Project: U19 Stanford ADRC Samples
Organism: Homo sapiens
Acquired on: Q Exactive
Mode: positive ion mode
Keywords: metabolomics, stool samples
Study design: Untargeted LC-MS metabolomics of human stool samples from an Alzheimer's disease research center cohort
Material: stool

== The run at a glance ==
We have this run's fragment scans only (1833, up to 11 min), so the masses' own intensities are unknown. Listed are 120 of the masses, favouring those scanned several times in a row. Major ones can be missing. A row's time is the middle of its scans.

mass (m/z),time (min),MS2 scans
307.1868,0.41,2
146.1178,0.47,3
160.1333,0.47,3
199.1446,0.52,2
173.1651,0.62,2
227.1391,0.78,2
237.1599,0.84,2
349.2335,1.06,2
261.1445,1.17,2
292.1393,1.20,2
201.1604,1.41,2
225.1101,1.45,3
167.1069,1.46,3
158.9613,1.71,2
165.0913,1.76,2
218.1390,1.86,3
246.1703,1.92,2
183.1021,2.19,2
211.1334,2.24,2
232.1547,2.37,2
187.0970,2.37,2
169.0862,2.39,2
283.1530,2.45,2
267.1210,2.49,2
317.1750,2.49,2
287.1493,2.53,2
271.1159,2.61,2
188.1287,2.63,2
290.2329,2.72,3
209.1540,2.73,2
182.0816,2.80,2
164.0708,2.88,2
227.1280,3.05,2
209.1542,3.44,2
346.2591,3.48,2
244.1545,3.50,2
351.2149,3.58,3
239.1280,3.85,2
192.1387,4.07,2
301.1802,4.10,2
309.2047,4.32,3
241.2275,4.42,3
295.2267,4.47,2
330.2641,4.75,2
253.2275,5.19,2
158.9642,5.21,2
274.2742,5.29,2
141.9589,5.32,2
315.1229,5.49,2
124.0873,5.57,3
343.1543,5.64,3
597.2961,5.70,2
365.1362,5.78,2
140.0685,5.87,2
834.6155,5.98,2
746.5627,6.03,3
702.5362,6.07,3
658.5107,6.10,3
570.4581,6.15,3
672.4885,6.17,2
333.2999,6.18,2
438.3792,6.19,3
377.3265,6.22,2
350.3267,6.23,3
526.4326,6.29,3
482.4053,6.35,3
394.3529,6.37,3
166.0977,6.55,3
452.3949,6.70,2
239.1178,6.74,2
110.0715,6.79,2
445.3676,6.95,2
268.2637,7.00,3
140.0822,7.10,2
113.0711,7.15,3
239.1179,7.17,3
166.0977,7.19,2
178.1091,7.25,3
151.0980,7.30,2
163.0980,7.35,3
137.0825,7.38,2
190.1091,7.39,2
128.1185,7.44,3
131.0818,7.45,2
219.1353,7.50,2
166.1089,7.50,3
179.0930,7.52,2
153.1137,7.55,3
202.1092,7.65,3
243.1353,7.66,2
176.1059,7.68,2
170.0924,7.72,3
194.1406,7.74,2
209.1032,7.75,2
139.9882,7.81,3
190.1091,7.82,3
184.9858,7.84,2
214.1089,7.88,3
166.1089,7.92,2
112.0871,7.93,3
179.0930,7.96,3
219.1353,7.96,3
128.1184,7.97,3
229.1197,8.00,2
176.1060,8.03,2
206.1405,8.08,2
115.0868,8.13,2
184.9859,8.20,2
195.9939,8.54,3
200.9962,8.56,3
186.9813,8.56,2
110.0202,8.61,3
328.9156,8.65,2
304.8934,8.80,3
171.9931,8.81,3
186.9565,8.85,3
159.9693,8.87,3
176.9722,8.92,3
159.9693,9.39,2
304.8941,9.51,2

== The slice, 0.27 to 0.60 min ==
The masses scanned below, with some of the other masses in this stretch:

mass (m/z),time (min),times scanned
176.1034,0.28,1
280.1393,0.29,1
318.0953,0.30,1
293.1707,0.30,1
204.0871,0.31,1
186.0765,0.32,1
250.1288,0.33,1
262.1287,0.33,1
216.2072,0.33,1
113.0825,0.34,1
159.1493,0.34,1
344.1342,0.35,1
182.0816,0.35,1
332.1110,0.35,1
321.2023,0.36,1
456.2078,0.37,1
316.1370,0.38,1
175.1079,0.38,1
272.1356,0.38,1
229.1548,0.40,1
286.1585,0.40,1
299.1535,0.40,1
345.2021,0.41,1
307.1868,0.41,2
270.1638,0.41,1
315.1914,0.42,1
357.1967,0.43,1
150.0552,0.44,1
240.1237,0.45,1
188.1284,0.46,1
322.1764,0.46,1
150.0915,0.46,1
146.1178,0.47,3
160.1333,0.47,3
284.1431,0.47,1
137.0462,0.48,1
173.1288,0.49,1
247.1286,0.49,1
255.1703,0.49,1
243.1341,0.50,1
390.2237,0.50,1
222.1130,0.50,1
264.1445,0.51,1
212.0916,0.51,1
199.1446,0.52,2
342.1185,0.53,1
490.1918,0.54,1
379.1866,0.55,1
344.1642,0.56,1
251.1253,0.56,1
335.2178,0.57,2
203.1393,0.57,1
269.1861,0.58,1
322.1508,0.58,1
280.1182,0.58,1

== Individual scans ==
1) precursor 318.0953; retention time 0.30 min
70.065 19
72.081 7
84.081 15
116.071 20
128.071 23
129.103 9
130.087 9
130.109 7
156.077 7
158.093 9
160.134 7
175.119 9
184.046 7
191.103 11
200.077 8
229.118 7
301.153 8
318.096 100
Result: Fragments with one fitting formula: 160.134 C8H18NO2+, 158.093 C6H12N3O2+, 156.077 C6H10N3O2+, 130.087 C6H12NO2+, 129.103 C6H13N2O+, 128.071 C6H10NO2+, 116.071 C5H10NO2+, 84.081 C5H10N+, 72.081 C4H10N+, 70.065 C4H8N+.

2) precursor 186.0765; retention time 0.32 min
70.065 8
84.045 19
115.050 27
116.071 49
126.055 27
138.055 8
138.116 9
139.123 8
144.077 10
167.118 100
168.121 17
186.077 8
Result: The ion is C8H12NO4+. Some main peaks are unassigned, so the spectrum may be mixed.

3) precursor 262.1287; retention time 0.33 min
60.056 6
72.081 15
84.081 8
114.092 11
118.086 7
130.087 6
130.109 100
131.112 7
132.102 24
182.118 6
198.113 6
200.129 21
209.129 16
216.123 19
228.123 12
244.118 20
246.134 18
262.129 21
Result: Tentative composition C11H20NO6+.

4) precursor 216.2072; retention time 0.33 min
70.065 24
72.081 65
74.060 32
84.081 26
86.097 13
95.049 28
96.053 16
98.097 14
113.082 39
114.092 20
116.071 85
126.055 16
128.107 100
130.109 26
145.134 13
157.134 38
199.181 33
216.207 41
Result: C11H26N3O+; most likely C11H25N3O as [M+H]+. No structure assigned. Estimated probability 0.88.
Assigned peaks: 216.207 C11H26N3O+ (precursor) | 199.181 C11H23N2O+ | 157.134 C8H17N2O+ | 145.134 C7H17N2O+ | 128.107 C7H14NO+ | 114.092 C6H12NO+ | 98.097 C6H12N+ | 95.049 C6H7O+ | 86.097 C5H12N+ | 84.081 C5H10N+ | 74.060 C3H8NO+ | 72.081 C4H10N+ | 70.065 C4H8N+

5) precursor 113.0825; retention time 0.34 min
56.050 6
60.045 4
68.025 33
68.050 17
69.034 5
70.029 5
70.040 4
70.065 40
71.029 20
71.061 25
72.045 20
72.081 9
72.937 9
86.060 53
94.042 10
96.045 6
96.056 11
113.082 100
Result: C4H9N4+; most likely C4H8N4 as [M+H]+. No structure assigned.

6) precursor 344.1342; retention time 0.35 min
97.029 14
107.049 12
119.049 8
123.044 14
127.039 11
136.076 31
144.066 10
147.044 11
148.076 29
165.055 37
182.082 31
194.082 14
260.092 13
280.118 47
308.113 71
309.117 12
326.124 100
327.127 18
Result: C15H22NO8+; most likely C15H21NO8 as [M+H]+. No structure assigned. Estimated probability 0.97. Class: Carboxylic acids and derivatives.
Possible structures for C15H21NO8 [M+H]+ (probability): N-(1-deoxy-fructopyranos-1-yl)-tyrosine betaine, O=C(O)C(Cc1ccc(O)cc1)NCC1(O)OCC(O)C(O)C1O (18%) | N-Fructosyl tyrosine, O=C(O)C(Cc1ccc(O)cc1)NCC1(O)OC(CO)C(O)C1O (17%) | O=C(O)C(Cc1ccc(O)cc1)NCC(=O)C(O)C(O)C(O)CO (3%) | something else (62%)
Assigned peaks: 326.124 C15H20NO7+ | 308.113 C15H18NO6+ | 280.118 C14H18NO5+ | 260.092 C14H14NO4+ | 194.082 C10H12NO3+ | 182.082 C9H12NO3+ | 165.055 C9H9O3+ | 148.076 C9H10NO+ | 147.044 C9H7O2+ | 144.066 C6H10NO3+ | 136.076 C8H10NO+ | 127.039 C6H7O3+ | 123.044 C7H7O2+ | 119.049 C8H7O+ | 107.049 C7H7O+ | 97.029 C5H5O2+

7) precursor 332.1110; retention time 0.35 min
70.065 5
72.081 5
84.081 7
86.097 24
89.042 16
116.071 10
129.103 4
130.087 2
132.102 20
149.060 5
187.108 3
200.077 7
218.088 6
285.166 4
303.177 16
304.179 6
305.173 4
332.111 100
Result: Tentative composition C15H19NNaO6+. This ion alone may not settle the call. Estimated probability 0.65.
Assigned peaks: 332.111 C15H19NNaO6+ (precursor) | 149.060 C9H9O2+ | 132.102 C6H14NO2+ | 130.087 C6H12NO2+ | 116.071 C5H10NO2+ | 86.097 C5H12N+ | 84.081 C5H10N+ | 72.081 C4H10N+ | 70.065 C4H8N+

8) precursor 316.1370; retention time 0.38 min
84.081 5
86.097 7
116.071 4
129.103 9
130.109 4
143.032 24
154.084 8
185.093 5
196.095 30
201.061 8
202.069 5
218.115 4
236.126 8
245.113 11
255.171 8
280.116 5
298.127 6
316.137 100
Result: Tentative composition C12H23NNaO7+. Estimated probability 0.84.
Assigned peaks: 316.137 C12H23NNaO7+ (precursor) | 298.127 C12H21NNaO6+ | 236.126 C11H19NNaO3+ | 202.069 C6H13NNaO5+ | 196.095 C8H15NNaO3+ | 154.084 C6H13NNaO2+ | 143.032 C4H8NaO4+ | 116.071 C5H10NO2+ | 86.097 C5H12N+ | 84.081 C5H10N+

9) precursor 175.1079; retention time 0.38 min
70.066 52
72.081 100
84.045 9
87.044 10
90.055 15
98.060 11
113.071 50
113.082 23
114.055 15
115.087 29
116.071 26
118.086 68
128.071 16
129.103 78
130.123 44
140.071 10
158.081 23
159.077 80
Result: [M+H]+ of C7H14N2O3; probably Gly-Val, CC(C)C(NC(=O)CN)C(=O)O or a near isomer. Estimated probability 0.84. Class: Carboxylic acids and derivatives.
Assigned peaks: 159.077 C6H11N2O3+ | 158.081 C7H12NO3+ | 140.071 C7H10NO2+ | 129.103 C6H13N2O+ | 128.071 C6H10NO2+ | 118.086 C5H12NO2+ | 116.071 C5H10NO2+ | 115.087 C5H11N2O+ | 114.055 C5H8NO2+ | 113.071 C5H9N2O+ | 98.060 C5H8NO+ | 90.055 C3H8NO2+ | 87.044 C4H7O2+ | 84.045 C4H6NO+ | 72.081 C4H10N+ | 70.066 C4H8N+

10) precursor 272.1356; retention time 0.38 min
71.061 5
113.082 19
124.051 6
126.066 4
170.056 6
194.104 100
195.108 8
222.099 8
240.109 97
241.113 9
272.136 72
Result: C10H18N5O4+; most likely C10H17N5O4 as [M+H]+. No structure assigned. Estimated probability 0.77.
Assigned peaks: 272.136 C10H18N5O4+ (precursor) | 240.109 C9H14N5O3+ | 222.099 C9H12N5O2+ | 194.104 C8H12N5O+ | 170.056 C6H8N3O3+ | 126.066 C5H8N3O+ | 124.051 C5H6N3O+ | 113.082 C4H9N4+ | 71.061 C3H7N2+

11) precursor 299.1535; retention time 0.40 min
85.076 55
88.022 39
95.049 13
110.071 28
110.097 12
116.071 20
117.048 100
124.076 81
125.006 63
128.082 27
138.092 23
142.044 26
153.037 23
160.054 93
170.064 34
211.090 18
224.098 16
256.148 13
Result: C13H23N4O2S+; most likely C13H22N4O2S as [M+H]+. No structure assigned. Estimated probability 0.87. Class: Organonitrogen compounds.
Assigned peaks: 256.148 C12H22N3OS+ | 224.098 C11H16N2OS+• | 211.090 C10H15N2OS+ | 170.064 C8H12NOS+ | 160.054 C5H10N3OS+ | 153.037 C8H9OS+ | 142.044 C5H8N3S+ | 138.092 C8H12NO+ | 128.082 C5H10N3O+ | 125.006 C6H5OS+ | 124.076 C7H10NO+ | 117.048 C4H9N2S+ | 116.071 C5H10NO2+ | 110.097 C7H12N+ | 110.071 C5H8N3+ | 95.049 C6H7O+ | 88.022 C3H6NS+ | 85.076 C4H9N2+

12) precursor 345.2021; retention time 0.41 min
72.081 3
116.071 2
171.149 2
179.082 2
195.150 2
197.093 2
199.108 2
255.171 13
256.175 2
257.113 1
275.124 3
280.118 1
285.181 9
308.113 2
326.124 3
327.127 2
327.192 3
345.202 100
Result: Candidate ion formulas, none certain: C16H29N2O6+ 0.86. If right, neutral C16H28N2O6, [M+H]+. If C16H29N2O6+: fragments: 327.192 C16H27N2O5+, 285.181 C14H25N2O4+, 275.124 C11H19N2O6+, 257.113 C11H17N2O5+, 255.171 C13H23N2O3+, 199.108 C9H15N2O3+, 197.093 C9H13N2O3+, 195.150 C11H19N2O+, 179.082 C9H11N2O2+, 171.149 C9H19N2O+, 116.071 C5H10NO2+, 72.081 C4H10N+. Mass differences fit H2O to 327.192, C2H4O2 to 285.181.

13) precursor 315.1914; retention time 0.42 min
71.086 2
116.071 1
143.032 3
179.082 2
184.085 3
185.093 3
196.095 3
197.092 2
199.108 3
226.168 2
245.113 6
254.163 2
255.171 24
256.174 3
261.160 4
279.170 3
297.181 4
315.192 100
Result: C15H27N2O5+; most likely C15H26N2O5 as [M+H]+. No structure assigned. A better scan would help confirm this. Estimated probability 0.73.
Assigned peaks: 315.192 C15H27N2O5+ (precursor) | 297.181 C15H25N2O4+ | 279.170 C15H23N2O3+ | 261.160 C15H21N2O2+ | 255.171 C13H23N2O3+ | 245.113 C10H17N2O5+ | 199.108 C9H15N2O3+ | 197.092 C9H13N2O3+ | 185.093 C8H13N2O3+ | 184.085 C8H12N2O3+• | 116.071 C5H10NO2+ | 71.086 C5H11+

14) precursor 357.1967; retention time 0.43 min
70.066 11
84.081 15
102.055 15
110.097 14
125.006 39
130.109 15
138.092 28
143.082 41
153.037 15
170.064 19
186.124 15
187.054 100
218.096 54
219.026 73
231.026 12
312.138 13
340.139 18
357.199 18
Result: Mass differences fit C2H7N to 312.138. Fragments with one fitting formula: 143.082 C6H11N2O2+, 138.092 C8H12NO+, 110.097 C7H12N+, 102.055 C4H8NO2+, 84.081 C5H10N+, 70.066 C4H8N+.

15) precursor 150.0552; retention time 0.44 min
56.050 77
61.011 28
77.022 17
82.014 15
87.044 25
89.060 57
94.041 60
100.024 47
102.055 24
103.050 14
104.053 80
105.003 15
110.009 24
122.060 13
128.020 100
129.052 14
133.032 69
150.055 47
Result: Tentative composition C8H8NO2+. This ion alone may not settle the call.

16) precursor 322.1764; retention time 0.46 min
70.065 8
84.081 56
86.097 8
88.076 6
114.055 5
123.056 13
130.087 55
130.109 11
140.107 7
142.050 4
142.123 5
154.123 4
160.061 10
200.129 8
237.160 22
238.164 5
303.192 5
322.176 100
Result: Candidate ion formulas, none certain: C16H24N3O4+ 0.39. Fragments with one fitting formula: 154.123 C9H16NO+, 142.123 C8H16NO+, 142.050 C6H8NO3+, 140.107 C8H14NO+, 130.087 C6H12NO2+, 123.056 C6H7N2O+, 114.055 C5H8NO2+, 88.076 C4H10NO+, 86.097 C5H12N+, 84.081 C5H10N+, 70.065 C4H8N+.

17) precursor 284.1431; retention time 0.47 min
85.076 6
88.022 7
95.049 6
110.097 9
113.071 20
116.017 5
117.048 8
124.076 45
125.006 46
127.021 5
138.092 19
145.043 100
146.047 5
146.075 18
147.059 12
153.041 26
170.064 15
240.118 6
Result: C13H22N3O2S+; most likely C13H21N3O2S as [M+H]+. No structure assigned. Estimated probability 0.76.
Assigned peaks: 170.064 C8H12NOS+ | 147.059 C5H11N2OS+ | 146.075 C5H12N3S+ | 145.043 C5H9N2OS+ | 138.092 C8H12NO+ | 127.021 C6H7OS+ | 125.006 C6H5OS+ | 124.076 C7H10NO+ | 117.048 C4H9N2S+ | 116.017 C4H6NOS+ | 113.071 C5H9N2O+ | 110.097 C7H12N+ | 95.049 C6H7O+ | 88.022 C3H6NS+ | 85.076 C4H9N2+

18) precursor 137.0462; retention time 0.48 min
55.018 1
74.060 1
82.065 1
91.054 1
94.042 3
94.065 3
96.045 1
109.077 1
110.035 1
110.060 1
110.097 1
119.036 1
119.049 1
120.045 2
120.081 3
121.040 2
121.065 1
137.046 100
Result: Tentative composition C5H5N4O+. A better scan would help confirm this.

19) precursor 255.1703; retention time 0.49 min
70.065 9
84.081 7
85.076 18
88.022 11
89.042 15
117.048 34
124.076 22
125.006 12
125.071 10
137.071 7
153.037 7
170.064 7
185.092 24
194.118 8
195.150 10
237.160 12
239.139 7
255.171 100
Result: C13H23N2O3+; most likely C13H22N2O3 as [M+H]+. No structure assigned. A better scan would help confirm this. Estimated probability 0.76.
Assigned peaks: 255.171 C13H23N2O3+ (precursor) | 239.139 C12H19N2O3+ | 237.160 C13H21N2O2+ | 195.150 C11H19N2O+ | 194.118 C11H16NO2+ | 185.092 C8H13N2O3+ | 137.071 C7H9N2O+ | 125.071 C6H9N2O+ | 124.076 C7H10NO+ | 85.076 C4H9N2+ | 84.081 C5H10N+ | 70.065 C4H8N+

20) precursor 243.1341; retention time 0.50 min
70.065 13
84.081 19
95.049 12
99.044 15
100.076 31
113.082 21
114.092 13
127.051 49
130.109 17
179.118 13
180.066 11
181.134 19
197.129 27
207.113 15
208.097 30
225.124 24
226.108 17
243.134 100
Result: C11H19N2O4+; most likely C11H18N2O4 as [M+H]+. No structure assigned. Estimated probability 0.72.
Assigned peaks: 243.134 C11H19N2O4+ (precursor) | 226.108 C11H16NO4+ | 225.124 C11H17N2O3+ | 208.097 C11H14NO3+ | 207.113 C11H15N2O2+ | 197.129 C10H17N2O2+ | 181.134 C10H17N2O+ | 180.066 C9H10NO3+ | 179.118 C10H15N2O+ | 127.051 C5H7N2O2+ | 114.092 C6H12NO+ | 100.076 C5H10NO+ | 99.044 C5H7O2+ | 95.049 C6H7O+ | 84.081 C5H10N+ | 70.065 C4H8N+

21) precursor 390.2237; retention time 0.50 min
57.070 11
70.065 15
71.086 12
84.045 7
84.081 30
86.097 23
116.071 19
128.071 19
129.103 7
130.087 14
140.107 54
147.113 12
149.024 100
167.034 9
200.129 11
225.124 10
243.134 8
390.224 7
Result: Fragments with one fitting formula: 147.113 C6H15N2O2+, 140.107 C8H14NO+, 130.087 C6H12NO2+, 129.103 C6H13N2O+, 128.071 C6H10NO2+, 116.071 C5H10NO2+, 86.097 C5H12N+, 84.081 C5H10N+, 84.045 C4H6NO+, 71.086 C5H11+, 70.065 C4H8N+, 57.070 C4H9+.

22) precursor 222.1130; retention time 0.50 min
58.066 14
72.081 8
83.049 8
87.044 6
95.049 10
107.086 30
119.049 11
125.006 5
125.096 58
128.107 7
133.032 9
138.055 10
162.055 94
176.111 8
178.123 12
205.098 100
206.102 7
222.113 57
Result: The ion is C12H16NO3+. Estimated probability 1.00.
Assigned peaks: 222.113 C12H16NO3+ (precursor) | 178.123 C11H16NO+ | 162.055 C9H8NO2+ | 138.055 C7H8NO2+ | 125.096 C8H13O+ | 119.049 C8H7O+ | 107.086 C8H11+ | 95.049 C6H7O+ | 87.044 C4H7O2+ | 83.049 C5H7O+ | 72.081 C4H10N+ | 58.066 C3H8N+

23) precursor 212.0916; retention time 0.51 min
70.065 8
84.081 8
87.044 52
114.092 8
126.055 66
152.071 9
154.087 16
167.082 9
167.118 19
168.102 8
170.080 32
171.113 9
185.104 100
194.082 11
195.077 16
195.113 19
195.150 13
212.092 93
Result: Tentative composition C10H14NO4+.

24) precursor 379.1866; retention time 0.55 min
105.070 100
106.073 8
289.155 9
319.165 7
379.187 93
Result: Candidate ion formulas, none certain: C19H27N2O6+ 0.71. If right, neutral C19H26N2O6, [M+H]+. If C19H27N2O6+: peaks explained: 319.165 C17H23N2O4+, 289.155 C16H21N2O3+, 105.070 C8H9+.

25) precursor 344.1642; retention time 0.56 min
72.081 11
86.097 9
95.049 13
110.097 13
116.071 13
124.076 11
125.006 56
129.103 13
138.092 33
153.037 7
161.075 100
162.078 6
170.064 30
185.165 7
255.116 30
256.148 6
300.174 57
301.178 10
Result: Tentative composition C15H26N3O4S+. Estimated probability 0.78.
Assigned peaks: 300.174 C14H26N3O2S+ | 256.148 C12H22N3OS+ | 255.116 C12H19N2O2S+ | 185.165 C10H21N2O+ | 170.064 C8H12NOS+ | 161.075 C6H13N2OS+ | 153.037 C8H9OS+ | 138.092 C8H12NO+ | 129.103 C6H13N2O+ | 125.006 C6H5OS+ | 124.076 C7H10NO+ | 116.071 C5H10NO2+ | 110.097 C7H12N+ | 95.049 C6H7O+ | 86.097 C5H12N+ | 72.081 C4H10N+

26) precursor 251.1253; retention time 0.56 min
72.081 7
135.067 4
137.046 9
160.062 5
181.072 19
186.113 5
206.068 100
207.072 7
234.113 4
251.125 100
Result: Tentative composition C10H15N6O2+. Estimated probability 0.52.
Assigned peaks: 251.125 C10H15N6O2+ (precursor) | 206.068 C8H8N5O2+ | 181.072 C7H9N4O2+ | 160.062 C7H6N5+ | 137.046 C5H5N4O+ | 135.067 C6H7N4+ | 72.081 C4H10N+

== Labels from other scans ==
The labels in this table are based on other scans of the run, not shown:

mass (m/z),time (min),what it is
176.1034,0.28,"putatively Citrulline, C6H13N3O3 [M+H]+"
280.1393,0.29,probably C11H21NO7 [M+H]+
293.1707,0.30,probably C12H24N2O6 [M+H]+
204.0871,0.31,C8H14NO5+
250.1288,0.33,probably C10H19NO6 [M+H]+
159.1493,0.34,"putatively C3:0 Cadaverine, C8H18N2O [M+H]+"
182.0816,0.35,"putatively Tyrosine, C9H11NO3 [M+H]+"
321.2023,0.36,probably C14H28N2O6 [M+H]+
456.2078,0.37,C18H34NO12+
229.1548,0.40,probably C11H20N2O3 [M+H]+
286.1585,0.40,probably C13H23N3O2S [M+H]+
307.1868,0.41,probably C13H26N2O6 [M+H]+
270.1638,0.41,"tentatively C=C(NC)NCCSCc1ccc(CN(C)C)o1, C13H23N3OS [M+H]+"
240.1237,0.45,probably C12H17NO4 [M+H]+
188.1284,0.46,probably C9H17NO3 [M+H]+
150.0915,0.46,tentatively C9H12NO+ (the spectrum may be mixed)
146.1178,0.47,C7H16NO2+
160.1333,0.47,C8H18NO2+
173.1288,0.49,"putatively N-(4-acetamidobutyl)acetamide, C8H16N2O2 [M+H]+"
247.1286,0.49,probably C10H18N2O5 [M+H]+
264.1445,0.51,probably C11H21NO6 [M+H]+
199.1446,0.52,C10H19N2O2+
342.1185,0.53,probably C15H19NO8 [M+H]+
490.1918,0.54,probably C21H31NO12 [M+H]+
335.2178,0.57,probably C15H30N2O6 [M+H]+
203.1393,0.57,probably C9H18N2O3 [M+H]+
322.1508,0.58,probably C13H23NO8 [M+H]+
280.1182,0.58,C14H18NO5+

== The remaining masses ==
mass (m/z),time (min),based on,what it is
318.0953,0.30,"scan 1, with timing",probably [M+K]+ of the molecule that gives 280.1393 (C11H21NO7)
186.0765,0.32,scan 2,probably C8H12NO4+ (the spectrum may be mixed)
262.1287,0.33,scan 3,tentatively C11H20NO6+
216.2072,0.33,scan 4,probably C11H25N3O [M+H]+
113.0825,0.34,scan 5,probably C4H8N4 [M+H]+
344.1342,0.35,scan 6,probably C15H21NO8 [M+H]+
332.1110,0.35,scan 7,tentatively C15H19NNaO6+
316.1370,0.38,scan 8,tentatively C12H23NNaO7+
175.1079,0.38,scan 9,"likely Gly-Val or an isomer, C7H14N2O3 [M+H]+"
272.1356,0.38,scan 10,probably C10H17N5O4 [M+H]+
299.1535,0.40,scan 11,probably C13H22N4O2S [M+H]+
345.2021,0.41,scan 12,no label
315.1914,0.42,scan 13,probably C15H26N2O5 [M+H]+
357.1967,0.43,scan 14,no label
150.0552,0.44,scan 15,tentatively C8H8NO2+
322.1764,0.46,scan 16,no label
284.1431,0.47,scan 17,probably C13H21N3O2S [M+H]+
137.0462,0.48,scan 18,tentatively C5H5N4O+
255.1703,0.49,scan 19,probably C13H22N2O3 [M+H]+
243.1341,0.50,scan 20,probably C11H18N2O4 [M+H]+
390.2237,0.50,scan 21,no label
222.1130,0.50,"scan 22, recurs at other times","C12H16NO3+ (perhaps background, or a peak's tail)"
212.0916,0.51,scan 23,tentatively C10H14NO4+
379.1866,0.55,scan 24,no label
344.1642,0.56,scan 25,tentatively C15H26N3O4S+
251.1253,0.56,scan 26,tentatively C10H15N6O2+
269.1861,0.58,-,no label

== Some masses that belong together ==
- At 0.29 min, 2 masses probably come from one molecule, C11H21NO7: 280.1393 [M+H]+ and 318.0953 [M+K]+.